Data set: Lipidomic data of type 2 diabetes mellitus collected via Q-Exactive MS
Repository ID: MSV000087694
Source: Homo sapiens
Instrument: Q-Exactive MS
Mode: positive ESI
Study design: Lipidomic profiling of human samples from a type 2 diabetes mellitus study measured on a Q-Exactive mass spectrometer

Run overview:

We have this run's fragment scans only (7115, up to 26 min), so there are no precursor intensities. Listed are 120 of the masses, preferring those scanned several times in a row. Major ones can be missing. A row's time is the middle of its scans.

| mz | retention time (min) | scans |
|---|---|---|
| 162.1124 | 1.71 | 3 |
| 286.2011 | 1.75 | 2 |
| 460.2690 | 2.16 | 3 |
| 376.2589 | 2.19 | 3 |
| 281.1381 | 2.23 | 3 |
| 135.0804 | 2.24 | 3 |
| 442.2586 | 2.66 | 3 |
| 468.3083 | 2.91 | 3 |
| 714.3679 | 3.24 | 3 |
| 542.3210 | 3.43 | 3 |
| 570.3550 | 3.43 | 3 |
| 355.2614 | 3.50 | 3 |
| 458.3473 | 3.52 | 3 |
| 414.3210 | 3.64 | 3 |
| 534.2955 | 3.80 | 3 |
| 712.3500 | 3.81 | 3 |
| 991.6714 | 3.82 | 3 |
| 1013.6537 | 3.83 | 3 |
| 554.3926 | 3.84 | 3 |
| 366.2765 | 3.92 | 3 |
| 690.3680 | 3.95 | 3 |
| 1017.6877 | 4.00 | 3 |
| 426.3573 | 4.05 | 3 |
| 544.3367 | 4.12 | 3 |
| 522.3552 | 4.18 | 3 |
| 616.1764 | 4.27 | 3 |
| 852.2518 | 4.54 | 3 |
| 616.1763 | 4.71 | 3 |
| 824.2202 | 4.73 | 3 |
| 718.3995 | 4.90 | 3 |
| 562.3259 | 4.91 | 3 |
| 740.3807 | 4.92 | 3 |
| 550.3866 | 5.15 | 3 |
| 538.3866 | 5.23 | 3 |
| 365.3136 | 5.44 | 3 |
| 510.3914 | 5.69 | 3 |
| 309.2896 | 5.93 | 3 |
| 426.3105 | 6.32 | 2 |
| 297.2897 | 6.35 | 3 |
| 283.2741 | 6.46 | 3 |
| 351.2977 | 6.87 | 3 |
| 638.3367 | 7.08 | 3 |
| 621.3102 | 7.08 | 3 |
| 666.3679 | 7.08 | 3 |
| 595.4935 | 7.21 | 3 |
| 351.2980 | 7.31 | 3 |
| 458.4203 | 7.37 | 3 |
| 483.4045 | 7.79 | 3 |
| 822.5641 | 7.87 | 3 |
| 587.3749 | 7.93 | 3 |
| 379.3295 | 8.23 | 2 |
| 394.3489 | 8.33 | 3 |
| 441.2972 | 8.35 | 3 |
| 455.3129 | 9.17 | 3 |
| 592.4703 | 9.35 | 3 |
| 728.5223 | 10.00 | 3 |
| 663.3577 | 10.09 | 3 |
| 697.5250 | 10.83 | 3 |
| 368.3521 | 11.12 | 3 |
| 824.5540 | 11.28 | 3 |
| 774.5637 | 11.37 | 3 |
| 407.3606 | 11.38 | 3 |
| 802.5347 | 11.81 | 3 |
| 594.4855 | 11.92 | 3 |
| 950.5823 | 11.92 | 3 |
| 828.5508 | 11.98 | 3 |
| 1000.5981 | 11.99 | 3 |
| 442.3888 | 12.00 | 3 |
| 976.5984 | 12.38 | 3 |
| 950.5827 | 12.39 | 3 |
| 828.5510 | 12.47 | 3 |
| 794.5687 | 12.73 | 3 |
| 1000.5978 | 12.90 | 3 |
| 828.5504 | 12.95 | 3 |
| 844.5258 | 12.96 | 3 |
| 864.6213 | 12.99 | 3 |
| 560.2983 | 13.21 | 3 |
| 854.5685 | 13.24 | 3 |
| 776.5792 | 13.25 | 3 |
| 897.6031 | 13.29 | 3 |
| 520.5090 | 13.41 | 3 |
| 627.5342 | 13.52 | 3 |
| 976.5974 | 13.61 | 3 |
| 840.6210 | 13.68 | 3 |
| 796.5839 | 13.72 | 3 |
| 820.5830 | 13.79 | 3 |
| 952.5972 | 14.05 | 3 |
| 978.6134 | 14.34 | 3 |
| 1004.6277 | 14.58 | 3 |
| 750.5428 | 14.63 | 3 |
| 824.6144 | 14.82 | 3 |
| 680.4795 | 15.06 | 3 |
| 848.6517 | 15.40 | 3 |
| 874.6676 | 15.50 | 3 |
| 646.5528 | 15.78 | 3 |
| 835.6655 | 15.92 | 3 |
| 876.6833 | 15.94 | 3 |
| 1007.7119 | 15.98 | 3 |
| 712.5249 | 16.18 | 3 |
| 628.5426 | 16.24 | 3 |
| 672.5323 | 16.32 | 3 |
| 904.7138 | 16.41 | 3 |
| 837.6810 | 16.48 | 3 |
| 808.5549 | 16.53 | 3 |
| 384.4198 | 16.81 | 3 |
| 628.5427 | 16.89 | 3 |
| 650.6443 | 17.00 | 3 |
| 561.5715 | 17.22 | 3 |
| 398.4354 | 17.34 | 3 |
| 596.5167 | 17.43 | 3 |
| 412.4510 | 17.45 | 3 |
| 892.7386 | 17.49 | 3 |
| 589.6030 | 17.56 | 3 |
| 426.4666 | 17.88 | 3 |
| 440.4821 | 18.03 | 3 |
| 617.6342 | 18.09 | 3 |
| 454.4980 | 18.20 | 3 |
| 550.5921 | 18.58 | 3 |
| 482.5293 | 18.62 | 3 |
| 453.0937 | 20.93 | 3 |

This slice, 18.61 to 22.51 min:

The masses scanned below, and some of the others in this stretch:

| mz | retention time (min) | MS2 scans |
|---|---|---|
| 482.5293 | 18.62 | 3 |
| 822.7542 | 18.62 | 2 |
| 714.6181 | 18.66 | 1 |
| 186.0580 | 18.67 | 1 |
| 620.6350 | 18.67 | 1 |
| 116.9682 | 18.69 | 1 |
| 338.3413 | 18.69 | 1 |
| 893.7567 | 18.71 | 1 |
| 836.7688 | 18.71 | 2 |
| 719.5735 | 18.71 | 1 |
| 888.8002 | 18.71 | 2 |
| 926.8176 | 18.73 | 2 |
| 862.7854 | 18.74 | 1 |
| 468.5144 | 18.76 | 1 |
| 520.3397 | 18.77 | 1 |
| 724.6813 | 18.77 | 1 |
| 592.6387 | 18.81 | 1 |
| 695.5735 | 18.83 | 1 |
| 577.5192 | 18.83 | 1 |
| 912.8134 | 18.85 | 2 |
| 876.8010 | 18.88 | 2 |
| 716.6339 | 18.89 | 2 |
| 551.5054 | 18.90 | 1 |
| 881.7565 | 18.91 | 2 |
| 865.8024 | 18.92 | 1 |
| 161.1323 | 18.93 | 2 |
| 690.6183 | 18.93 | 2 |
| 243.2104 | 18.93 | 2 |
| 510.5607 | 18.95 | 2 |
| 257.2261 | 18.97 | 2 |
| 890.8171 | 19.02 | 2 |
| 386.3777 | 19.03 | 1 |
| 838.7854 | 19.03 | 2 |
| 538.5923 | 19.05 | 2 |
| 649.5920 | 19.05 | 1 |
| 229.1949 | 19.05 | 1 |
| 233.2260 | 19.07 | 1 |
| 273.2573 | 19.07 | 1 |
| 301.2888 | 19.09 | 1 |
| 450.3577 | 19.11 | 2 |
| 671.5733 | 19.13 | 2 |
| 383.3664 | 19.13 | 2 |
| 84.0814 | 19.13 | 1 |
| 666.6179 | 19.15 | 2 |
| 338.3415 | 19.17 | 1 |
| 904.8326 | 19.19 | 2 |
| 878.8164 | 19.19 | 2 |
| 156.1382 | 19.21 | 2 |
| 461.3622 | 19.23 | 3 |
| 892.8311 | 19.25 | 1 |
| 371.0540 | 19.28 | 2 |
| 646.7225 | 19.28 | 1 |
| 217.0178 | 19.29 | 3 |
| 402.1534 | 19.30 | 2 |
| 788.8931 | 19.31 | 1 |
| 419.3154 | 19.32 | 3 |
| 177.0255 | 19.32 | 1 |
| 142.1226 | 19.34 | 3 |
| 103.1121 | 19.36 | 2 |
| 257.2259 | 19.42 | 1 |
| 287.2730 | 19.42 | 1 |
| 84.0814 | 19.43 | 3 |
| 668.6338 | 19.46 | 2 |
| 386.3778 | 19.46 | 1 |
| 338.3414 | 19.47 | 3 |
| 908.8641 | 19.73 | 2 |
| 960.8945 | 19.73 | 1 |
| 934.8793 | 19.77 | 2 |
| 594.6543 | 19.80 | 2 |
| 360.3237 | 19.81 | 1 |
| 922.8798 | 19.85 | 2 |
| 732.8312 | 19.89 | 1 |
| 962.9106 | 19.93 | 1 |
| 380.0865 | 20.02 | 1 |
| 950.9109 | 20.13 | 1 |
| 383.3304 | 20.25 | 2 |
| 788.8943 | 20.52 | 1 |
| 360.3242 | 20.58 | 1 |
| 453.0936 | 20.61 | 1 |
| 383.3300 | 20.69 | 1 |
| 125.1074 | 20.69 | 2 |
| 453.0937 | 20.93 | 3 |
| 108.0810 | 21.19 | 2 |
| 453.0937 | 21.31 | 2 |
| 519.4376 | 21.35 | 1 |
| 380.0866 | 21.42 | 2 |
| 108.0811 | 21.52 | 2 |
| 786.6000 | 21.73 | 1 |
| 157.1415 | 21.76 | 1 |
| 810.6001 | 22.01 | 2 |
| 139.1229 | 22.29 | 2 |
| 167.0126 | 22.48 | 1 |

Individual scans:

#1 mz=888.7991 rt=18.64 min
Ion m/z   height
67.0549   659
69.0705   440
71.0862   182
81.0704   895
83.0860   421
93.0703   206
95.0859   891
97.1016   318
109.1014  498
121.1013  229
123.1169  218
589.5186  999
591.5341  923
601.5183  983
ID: Lipid: TG 53:3 (C56H102O6, [M+NH4]+).
Fragment ions:
  591.5341: C38H71O4+
  589.5186: C38H69O4+
  123.1169: C9H15+
  121.1013: C9H13+
  109.1014: C8H13+
  97.1016: C7H13+
  95.0859: C7H11+
  93.0703: C7H9+
  83.0860: C6H11+
  81.0704: C6H9+
  71.0862: C5H11+
  69.0705: C5H9+
  67.0549: C5H7+

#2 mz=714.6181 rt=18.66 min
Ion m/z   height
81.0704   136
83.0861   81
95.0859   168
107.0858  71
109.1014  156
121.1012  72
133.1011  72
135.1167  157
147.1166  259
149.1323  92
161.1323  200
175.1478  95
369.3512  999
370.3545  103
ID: [M+NH4]+ of CE 22:6, C49H76O2 (rule-based lipid annotation).
Fragment ions:
  175.1478: C13H19+
  161.1323: C12H17+
  149.1323: C11H17+
  147.1166: C11H15+
  135.1167: C10H15+
  133.1011: C10H13+
  121.1012: C9H13+
  109.1014: C8H13+
  107.0858: C8H11+
  95.0859: C7H11+
  83.0861: C6H11+
  81.0704: C6H9+

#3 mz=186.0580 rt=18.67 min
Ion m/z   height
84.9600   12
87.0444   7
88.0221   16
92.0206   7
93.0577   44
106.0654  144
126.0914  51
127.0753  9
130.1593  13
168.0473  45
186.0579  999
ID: Ion formula probably C8H12NO2S+. The call may need more than this one scan.
Fragment ions:
  186.0579: precursor
  168.0473: C8H10NOS+ loss of H2O
  127.0753: C7H11O2+ loss of CHNS
  126.0914: C7H12NO+ loss of COS
  106.0654: C7H8N+ loss of CH4O2S
  93.0577: C6H7N+•
  88.0221: C3H6NS+ loss of C5H6O2
  87.0444: C4H7O2+ loss of C4H5NS

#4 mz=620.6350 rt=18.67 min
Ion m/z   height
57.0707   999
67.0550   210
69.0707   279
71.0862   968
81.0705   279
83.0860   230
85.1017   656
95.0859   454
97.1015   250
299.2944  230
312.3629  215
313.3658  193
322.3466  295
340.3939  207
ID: Fragments with one fitting formula: 97.1015 C7H13+, 95.0859 C7H11+, 85.1017 C6H13+, 83.0860 C6H11+, 81.0705 C6H9+, 71.0862 C5H11+.

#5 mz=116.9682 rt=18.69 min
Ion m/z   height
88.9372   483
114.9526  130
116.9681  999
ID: Likely inorganic or metal-containing ion.

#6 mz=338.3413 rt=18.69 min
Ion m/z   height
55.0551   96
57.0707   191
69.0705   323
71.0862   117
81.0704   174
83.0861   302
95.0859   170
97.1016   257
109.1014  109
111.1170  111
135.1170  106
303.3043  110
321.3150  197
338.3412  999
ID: Likely formula C22H43NO ([M+H]+, ion C22H44NO+).
Fragment ions:
  338.3412: precursor
  321.3150: C22H41O+ loss of NH3
  135.1170: C10H15+
  111.1170: C8H15+
  109.1014: C8H13+
  97.1016: C7H13+
  95.0859: C7H11+
  83.0861: C6H11+
  81.0704: C6H9+
  71.0862: C5H11+
  69.0705: C5H9+
  57.0707: C4H9+
  55.0551: C4H7+

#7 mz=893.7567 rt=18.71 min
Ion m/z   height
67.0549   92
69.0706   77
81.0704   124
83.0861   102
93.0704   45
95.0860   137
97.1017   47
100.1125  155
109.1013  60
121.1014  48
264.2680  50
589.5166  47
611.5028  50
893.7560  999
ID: Comes out with scan 1, and the two masses fit one molecule, C56H102O6, as [M+NH4]+ there and [M+Na]+ here. So this ion is probably C56H102NaO6+.
Fragment ions:
  893.7560: precursor
  589.5166: C36H70NaO4+
  121.1014: C9H13+
  109.1013: C8H13+
  97.1017: C7H13+
  95.0860: C7H11+
  93.0704: C7H9+
  83.0861: C6H11+
  81.0704: C6H9+
  69.0706: C5H9+
  67.0549: C5H7+

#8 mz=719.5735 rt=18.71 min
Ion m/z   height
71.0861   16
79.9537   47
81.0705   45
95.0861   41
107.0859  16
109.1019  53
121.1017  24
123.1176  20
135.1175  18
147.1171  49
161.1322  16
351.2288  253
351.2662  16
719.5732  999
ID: Appears at about the same time as scan 2, and together they fit one molecule, C49H76O2, as [M+NH4]+ there and [M+Na]+ here. The ion is then C49H76NaO2+.

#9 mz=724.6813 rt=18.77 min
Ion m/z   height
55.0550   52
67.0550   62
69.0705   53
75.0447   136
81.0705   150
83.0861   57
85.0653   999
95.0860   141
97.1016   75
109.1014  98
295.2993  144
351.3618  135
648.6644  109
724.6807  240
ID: Ion formula probably C45H90NO5+.
Fragment ions:
  724.6807: precursor
  351.3618: C24H47O+
  295.2993: C20H39O+
  109.1014: C8H13+
  97.1016: C7H13+
  95.0860: C7H11+
  85.0653: C5H9O+
  83.0861: C6H11+
  81.0705: C6H9+
  75.0447: C3H7O2+
  69.0705: C5H9+
  67.0550: C5H7+
  55.0550: C4H7+

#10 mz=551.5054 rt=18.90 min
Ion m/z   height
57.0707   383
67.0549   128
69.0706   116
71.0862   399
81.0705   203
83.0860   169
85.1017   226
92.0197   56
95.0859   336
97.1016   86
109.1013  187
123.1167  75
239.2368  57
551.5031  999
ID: The ion is C35H67O4+.
Fragment ions:
  551.5031: precursor
  239.2368: C16H31O+
  123.1167: C9H15+
  109.1013: C8H13+
  97.1016: C7H13+
  95.0859: C7H11+
  85.1017: C6H13+
  83.0860: C6H11+
  81.0705: C6H9+
  71.0862: C5H11+
  69.0706: C5H9+
  67.0549: C5H7+
  57.0707: C4H9+

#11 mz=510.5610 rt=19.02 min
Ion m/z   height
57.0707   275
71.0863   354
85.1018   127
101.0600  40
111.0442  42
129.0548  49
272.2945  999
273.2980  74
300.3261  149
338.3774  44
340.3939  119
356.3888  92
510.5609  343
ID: The ion is C34H72NO+.
Fragment ions:
  510.5609: precursor
  356.3888: C23H50NO+
  340.3939: C23H50N+
  300.3261: C19H42NO+
  272.2945: C17H38NO+
  85.1018: C6H13+
  71.0863: C5H11+
  57.0707: C4H9+

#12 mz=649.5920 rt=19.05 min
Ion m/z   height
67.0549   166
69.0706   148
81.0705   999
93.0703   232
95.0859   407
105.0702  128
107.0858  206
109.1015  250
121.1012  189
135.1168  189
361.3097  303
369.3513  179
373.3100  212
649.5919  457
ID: Tentatively the lipid CE 18:2 (C45H76O2, [M+H]+).
Fragment ions:
  649.5919: precursor
  373.3100: C25H41O2+
  369.3513: C27H45+
  135.1168: C10H15+
  121.1012: C9H13+
  109.1015: C8H13+
  107.0858: C8H11+
  105.0702: C8H9+
  95.0859: C7H11+
  93.0703: C7H9+
  81.0705: C6H9+
  69.0706: C5H9+
  67.0549: C5H7+

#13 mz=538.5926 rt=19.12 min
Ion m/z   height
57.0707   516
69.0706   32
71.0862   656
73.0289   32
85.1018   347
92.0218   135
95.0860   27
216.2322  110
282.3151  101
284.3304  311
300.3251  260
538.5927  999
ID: Likely formula C36H76NO ([M]+, ion C36H76NO+).
Possible structures for C36H76NO [M]+ (probability):
  CCCCCCCCCCCCCCCCC[N+](C)(C)CC(O)CCCCCCCCCCCCCCC (in silico), p=0.13
  none of these, p=0.87
Fragment ions:
  538.5927: precursor
  216.2322: C13H30NO+
  95.0860: C7H11+
  85.1018: C6H13+
  71.0862: C5H11+
  69.0706: C5H9+
  57.0707: C4H9+

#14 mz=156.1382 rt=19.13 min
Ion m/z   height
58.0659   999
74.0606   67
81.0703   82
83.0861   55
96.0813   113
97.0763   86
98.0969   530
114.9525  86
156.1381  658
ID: [M+H]+ of C9H17NO; best candidate, uncertain: Triacetonamine, CC1(C)CC(=O)CC(C)(C)N1.
Possible structures for C9H17NO [M+H]+ (probability):
  Triacetonamine, CC1(C)CC(=O)CC(C)(C)N1, p=0.65
  none of these, p=0.35
Fragment ions:
  156.1381: precursor
  98.0969: C6H12N+ loss of C3H6O
  96.0813: C6H10N+ loss of C3H8O
  83.0861: C6H11+ loss of C3H7NO
  81.0703: C6H9+ loss of C3H9NO
  74.0606: C3H8NO+ loss of C6H10
  58.0659: C3H8N+ loss of C6H10O

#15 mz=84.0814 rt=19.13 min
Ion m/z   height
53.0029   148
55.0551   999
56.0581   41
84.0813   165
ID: Ion formula probably C5H10N+.
Fragment ions:
  84.0813: precursor
  55.0551: C4H7+ loss of CH3N

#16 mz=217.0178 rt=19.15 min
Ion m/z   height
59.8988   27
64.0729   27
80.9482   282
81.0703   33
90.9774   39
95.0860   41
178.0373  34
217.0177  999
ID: Likely inorganic or metal-containing ion. This scan alone may not settle the call.

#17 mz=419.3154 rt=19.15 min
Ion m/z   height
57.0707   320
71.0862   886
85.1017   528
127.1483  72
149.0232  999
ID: Likely formula C26H42O4 ([M+H]+, ion C26H43O4+). Likely class: Benzene and substituted derivatives.
Fragment ions:
  149.0232: C8H5O3+
  127.1483: C9H19+
  85.1017: C6H13+
  71.0862: C5H11+
  57.0707: C4H9+

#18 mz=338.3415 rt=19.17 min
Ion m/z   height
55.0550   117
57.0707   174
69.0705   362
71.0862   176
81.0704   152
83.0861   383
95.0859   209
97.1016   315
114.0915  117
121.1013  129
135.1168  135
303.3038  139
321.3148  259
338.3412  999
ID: Likely formula C22H43NO ([M+H]+, ion C22H44NO+).
Fragment ions:
  338.3412: precursor
  135.1168: C10H15+
  121.1013: C9H13+
  114.0915: C6H12NO+
  97.1016: C7H13+
  95.0859: C7H11+
  83.0861: C6H11+
  81.0704: C6H9+
  71.0862: C5H11+
  69.0705: C5H9+
  57.0707: C4H9+
  55.0550: C4H7+

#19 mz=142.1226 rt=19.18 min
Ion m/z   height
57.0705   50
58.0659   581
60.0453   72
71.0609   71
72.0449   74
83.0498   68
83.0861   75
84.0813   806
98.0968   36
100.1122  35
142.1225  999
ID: Likely formula C8H15NO ([M+H]+, ion C8H16NO+).
Fragment ions:
  142.1225: precursor
  100.1122: C6H14N+ loss of C2H2O
  98.0968: C6H12N+ loss of C2H4O
  84.0813: C5H10N+ loss of C3H6O
  83.0861: C6H11+ loss of C2H5NO
  83.0498: C5H7O+ loss of C3H9N
  72.0449: C3H6NO+ loss of C5H10
  60.0453: C2H6NO+ loss of C6H10
  58.0659: C3H8N+ loss of C5H8O
  57.0705: C4H9+ loss of C4H7NO

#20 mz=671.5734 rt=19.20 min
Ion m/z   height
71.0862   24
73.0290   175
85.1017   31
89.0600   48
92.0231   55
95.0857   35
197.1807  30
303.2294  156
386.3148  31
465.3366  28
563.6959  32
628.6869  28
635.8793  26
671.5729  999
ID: Appears at about the same time as scan 12, and the two masses fit one molecule, C45H76O2, as [M+H]+ there and [M+Na]+ here. Tentatively the lipid CE 18:2 (C45H76O2, [M+Na]+).
Fragment ions:
  671.5729: precursor
  303.2294: C18H32NaO2+
  95.0857: C7H11+
  85.1017: C6H13+
  73.0290: C3H5O2+
  71.0862: C5H11+

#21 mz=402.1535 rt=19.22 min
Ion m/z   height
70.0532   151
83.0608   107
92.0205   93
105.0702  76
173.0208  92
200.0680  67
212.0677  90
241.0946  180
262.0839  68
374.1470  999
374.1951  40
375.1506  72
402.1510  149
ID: Fragments with one fitting formula: 105.0702 C8H9+, 83.0608 C4H7N2+.

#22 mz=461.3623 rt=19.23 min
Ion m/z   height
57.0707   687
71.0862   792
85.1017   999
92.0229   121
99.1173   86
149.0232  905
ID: [M+H]+ of C29H48O4; a weak lead is CC(C)CCCCCCCCOC(=O)c1ccccc1C(=O)OCCCCCCCC(C)C or something close to it. Likely class: Benzene and substituted derivatives.
Possible structures for C29H48O4 [M+H]+ (probability):
  CC(C)CCCCCCCCOC(=O)c1ccccc1C(=O)OCCCCCCCC(C)C, p=0.16
  1-O-decyl 2-O-undecyl benzene-1,2-dicarboxylate, CCCCCCCCCCCOC(=O)c1ccccc1C(=O)OCCCCCCCCCC, p=0.08
  CC(C)CCCCCCCCCCOC(=O)c1ccccc1C(=O)OCCCCCC(C)C, p=0.05
  1-O-decyl 2-O-(9-methyldecyl) benzene-1,2-dicarboxylate, CCCCCCCCCCOC(=O)c1ccccc1C(=O)OCCCCCCCCC(C)C, p=0.04
  2-O-(8-methylnonyl) 1-O-undecyl benzene-1,2-dicarboxylate, CCCCCCCCCCCOC(=O)c1ccccc1C(=O)OCCCCCCCC(C)C, p=0.03
  none of these, p=0.64
Fragment ions:
  149.0232: C8H5O3+
  99.1173: C7H15+
  85.1017: C6H13+
  71.0862: C5H11+
  57.0707: C4H9+

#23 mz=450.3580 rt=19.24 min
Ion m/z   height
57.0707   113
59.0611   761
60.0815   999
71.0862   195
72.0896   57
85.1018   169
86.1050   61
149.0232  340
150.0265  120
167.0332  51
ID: Ion formula probably C27H48NO4+. This ion alone may not settle the call.
Fragment ions:
  149.0232: C8H5O3+
  85.1018: C6H13+
  71.0862: C5H11+
  57.0707: C4H9+

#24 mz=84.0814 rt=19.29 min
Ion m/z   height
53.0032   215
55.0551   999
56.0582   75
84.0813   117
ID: Ion formula probably C5H10N+.
Fragment ions:
  84.0813: precursor
  55.0551: C4H7+ loss of CH3N

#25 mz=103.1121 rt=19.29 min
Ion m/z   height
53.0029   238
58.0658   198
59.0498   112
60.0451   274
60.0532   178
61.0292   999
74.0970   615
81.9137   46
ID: Fragments with one fitting formula: 74.0970 C4H12N+, 59.0498 C3H7O+, 58.0658 C3H8N+.

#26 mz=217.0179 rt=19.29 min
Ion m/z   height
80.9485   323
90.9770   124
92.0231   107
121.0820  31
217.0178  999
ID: Likely inorganic or metal-containing ion. This scan alone may not settle the call.

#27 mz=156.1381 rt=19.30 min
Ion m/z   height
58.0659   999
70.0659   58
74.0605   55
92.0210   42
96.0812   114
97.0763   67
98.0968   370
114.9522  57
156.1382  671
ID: [M+H]+ of C9H17NO; best candidate, uncertain: Triacetonamine, CC1(C)CC(=O)CC(C)(C)N1.
Possible structures for C9H17NO [M+H]+ (probability):
  Triacetonamine, CC1(C)CC(=O)CC(C)(C)N1, p=0.65
  none of these, p=0.35
Fragment ions:
  156.1382: precursor
  98.0968: C6H12N+ loss of C3H6O
  96.0812: C6H10N+ loss of C3H8O
  74.0605: C3H8NO+ loss of C6H10
  70.0659: C4H8N+ loss of C5H10O
  58.0659: C3H8N+ loss of C6H10O

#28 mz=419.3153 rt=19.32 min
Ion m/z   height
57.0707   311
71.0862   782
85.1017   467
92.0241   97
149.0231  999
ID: Likely formula C26H42O4 ([M+H]+, ion C26H43O4+).
Fragment ions:
  149.0231: C8H5O3+
  85.1017: C6H13+
  71.0862: C5H11+
  57.0707: C4H9+

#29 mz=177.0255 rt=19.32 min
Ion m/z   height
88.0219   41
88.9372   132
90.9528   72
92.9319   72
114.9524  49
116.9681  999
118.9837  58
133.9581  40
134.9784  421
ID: Likely inorganic or metal-containing ion.

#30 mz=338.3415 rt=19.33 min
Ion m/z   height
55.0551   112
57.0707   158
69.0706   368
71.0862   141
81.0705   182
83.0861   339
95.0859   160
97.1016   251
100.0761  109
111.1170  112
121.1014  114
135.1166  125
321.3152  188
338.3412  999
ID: Likely formula C22H43NO ([M+H]+, ion C22H44NO+).
Fragment ions:
  338.3412: precursor
  321.3152: C22H41O+ loss of NH3
  135.1166: C10H15+
  121.1014: C9H13+
  111.1170: C8H15+
  100.0761: C5H10NO+
  97.1016: C7H13+
  95.0859: C7H11+
  83.0861: C6H11+
  81.0705: C6H9+
  71.0862: C5H11+
  69.0706: C5H9+
  57.0707: C4H9+
  55.0551: C4H7+

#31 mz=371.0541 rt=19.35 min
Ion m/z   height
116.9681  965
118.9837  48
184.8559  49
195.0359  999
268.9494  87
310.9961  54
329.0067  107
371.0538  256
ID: Likely metal adduct ion.

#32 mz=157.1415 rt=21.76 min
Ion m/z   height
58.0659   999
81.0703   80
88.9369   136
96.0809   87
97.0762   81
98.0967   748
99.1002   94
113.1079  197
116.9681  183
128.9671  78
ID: [M+H]+ of C9H17NO; best candidate, uncertain: Triacetonamine, CC1(C)CC(=O)CC(C)(C)N1. The selected precursor is its M+1 isotope peak.

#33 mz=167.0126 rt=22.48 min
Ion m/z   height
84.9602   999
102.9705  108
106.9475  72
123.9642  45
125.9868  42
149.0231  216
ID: Likely inorganic or metal-containing ion.

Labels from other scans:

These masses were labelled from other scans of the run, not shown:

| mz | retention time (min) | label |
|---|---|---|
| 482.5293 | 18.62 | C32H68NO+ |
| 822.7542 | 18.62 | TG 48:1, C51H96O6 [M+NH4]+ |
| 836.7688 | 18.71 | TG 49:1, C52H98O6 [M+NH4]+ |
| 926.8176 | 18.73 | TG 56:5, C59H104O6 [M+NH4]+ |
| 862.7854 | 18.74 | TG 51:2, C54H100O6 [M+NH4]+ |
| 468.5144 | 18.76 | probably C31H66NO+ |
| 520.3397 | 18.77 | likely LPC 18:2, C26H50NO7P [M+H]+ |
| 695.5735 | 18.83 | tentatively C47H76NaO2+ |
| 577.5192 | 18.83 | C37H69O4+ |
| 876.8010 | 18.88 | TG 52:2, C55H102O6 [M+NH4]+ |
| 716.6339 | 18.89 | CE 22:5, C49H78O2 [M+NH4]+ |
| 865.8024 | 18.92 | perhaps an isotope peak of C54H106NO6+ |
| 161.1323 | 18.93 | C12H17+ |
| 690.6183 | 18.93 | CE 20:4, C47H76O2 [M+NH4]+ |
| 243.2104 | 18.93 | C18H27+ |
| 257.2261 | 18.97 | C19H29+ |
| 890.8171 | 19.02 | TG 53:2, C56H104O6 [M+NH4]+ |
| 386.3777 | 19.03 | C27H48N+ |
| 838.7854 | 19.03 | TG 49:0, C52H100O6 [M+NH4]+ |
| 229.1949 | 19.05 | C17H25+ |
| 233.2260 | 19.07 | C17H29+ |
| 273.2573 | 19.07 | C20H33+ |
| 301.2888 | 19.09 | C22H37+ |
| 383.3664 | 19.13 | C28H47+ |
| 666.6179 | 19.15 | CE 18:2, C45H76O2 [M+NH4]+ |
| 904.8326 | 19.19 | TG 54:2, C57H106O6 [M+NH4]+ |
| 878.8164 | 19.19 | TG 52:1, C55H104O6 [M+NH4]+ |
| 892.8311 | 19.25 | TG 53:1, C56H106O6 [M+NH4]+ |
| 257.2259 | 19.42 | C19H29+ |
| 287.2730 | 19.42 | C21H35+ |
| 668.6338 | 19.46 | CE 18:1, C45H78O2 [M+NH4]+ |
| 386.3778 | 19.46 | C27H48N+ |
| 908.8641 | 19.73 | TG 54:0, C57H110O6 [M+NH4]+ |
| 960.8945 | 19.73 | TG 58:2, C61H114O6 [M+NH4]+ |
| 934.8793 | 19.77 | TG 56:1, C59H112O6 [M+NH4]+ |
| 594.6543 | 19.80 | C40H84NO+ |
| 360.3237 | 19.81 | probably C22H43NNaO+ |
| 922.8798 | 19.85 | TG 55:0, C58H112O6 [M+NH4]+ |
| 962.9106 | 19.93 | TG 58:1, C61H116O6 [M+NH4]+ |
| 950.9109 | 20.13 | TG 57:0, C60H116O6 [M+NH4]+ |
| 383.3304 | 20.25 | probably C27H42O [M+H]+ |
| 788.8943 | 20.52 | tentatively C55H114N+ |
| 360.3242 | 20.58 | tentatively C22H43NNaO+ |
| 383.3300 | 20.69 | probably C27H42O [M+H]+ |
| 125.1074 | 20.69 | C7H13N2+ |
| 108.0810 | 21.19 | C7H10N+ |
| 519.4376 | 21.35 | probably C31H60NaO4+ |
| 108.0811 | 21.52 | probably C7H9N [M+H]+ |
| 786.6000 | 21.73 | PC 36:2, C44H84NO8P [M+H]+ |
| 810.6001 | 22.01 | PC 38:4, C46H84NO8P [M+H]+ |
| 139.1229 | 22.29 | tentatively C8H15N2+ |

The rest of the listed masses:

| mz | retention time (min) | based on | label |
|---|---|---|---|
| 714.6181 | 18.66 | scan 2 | CE 22:6, C49H76O2 [M+NH4]+ |
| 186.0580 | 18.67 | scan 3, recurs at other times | tentatively C8H12NO2S+ (perhaps background, or a peak's tail) |
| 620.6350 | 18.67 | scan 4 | no label |
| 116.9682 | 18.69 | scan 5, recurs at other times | probably an inorganic or metal-containing ion (perhaps background, or a peak's tail) |
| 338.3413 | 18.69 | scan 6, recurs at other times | probably C22H43NO [M+H]+ (perhaps background, or a peak's tail) |
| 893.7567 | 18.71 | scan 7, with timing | probably [M+Na]+ of the molecule that gives 888.8002 (TG 53:3) |
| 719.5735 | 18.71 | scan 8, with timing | probably [M+Na]+ of the molecule that gives 714.6181 (CE 22:6) |
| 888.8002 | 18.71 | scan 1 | TG 53:3, C56H102O6 [M+NH4]+ |
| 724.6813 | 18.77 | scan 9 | tentatively C45H90NO5+ |
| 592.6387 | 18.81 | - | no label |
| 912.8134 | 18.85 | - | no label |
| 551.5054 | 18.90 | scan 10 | C35H67O4+ |
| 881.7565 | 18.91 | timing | probably [M+Na]+ of the molecule that gives 876.8010 (TG 52:2) |
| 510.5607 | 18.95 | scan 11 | C34H72NO+ |
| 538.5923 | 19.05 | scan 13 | probably C36H76NO [M]+ |
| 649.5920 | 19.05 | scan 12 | tentatively CE 18:2, C45H76O2 [M+H]+ |
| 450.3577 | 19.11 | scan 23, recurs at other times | tentatively C27H48NO4+ (perhaps background, or a peak's tail) |
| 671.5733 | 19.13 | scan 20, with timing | probably [M+Na]+ of the molecule that gives 666.6179 (CE 18:2) |
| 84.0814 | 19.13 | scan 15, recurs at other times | tentatively C5H10N+ (perhaps background, or a peak's tail) |
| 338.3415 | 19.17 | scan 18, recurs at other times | probably C22H43NO [M+H]+ (perhaps background, or a peak's tail) |
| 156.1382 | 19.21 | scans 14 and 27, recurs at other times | tentatively Triacetonamine, C9H17NO [M+H]+, usually a lab contaminant (perhaps background, or a peak's tail) |
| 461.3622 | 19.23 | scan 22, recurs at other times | tentatively CC(C)CCCCCCCCOC(=O)c1ccccc1C(=O)OCCCCCCCC(C)C or an isomer, C29H48O4 [M+H]+, usually a lab contaminant (perhaps background, or a peak's tail) |
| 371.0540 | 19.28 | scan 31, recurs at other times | probably a metal adduct ion (perhaps background, or a peak's tail) |
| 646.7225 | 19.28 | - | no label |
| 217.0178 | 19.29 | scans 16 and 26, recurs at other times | probably an inorganic or metal-containing ion (perhaps background, or a peak's tail) |
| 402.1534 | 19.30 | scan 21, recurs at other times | no label (perhaps background, or a peak's tail) |
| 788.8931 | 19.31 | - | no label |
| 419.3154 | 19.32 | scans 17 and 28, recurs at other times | probably C26H42O4 [M+H]+ (perhaps background, or a peak's tail) |
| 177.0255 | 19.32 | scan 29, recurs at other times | probably an inorganic or metal-containing ion (perhaps background, or a peak's tail) |
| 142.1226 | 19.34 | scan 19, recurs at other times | probably C8H15NO [M+H]+ (perhaps background, or a peak's tail) |
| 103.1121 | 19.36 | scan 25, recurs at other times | no label (perhaps background, or a peak's tail) |
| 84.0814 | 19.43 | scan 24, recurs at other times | tentatively C5H10N+ (perhaps background, or a peak's tail) |
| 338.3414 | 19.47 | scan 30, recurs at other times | probably C22H43NO [M+H]+ (perhaps background, or a peak's tail) |
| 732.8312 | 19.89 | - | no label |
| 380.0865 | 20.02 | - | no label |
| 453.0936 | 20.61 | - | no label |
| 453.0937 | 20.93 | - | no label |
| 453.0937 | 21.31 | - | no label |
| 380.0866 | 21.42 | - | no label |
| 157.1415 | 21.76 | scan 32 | perhaps an isotope peak of C9H18NO+ |
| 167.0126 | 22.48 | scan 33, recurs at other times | probably an inorganic or metal-containing ion (perhaps background, or a peak's tail) |

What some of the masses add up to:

- At 18.66 min, 2 masses probably come from one molecule, CE 22:6 (C49H76O2): 714.6181 [M+NH4]+ and 719.5735 [M+Na]+.
- At 18.71 min, 2 masses probably come from one molecule, TG 53:3 (C56H102O6): 888.8002 [M+NH4]+ and 893.7567 [M+Na]+.
- At 18.88 min, 2 masses probably come from one molecule, TG 52:2 (C55H102O6): 876.8010 [M+NH4]+ and 881.7565 [M+Na]+.
- At 19.15 min, 2 masses probably come from one molecule, CE 18:2 (C45H76O2): 666.6179 [M+NH4]+ and 671.5733 [M+Na]+.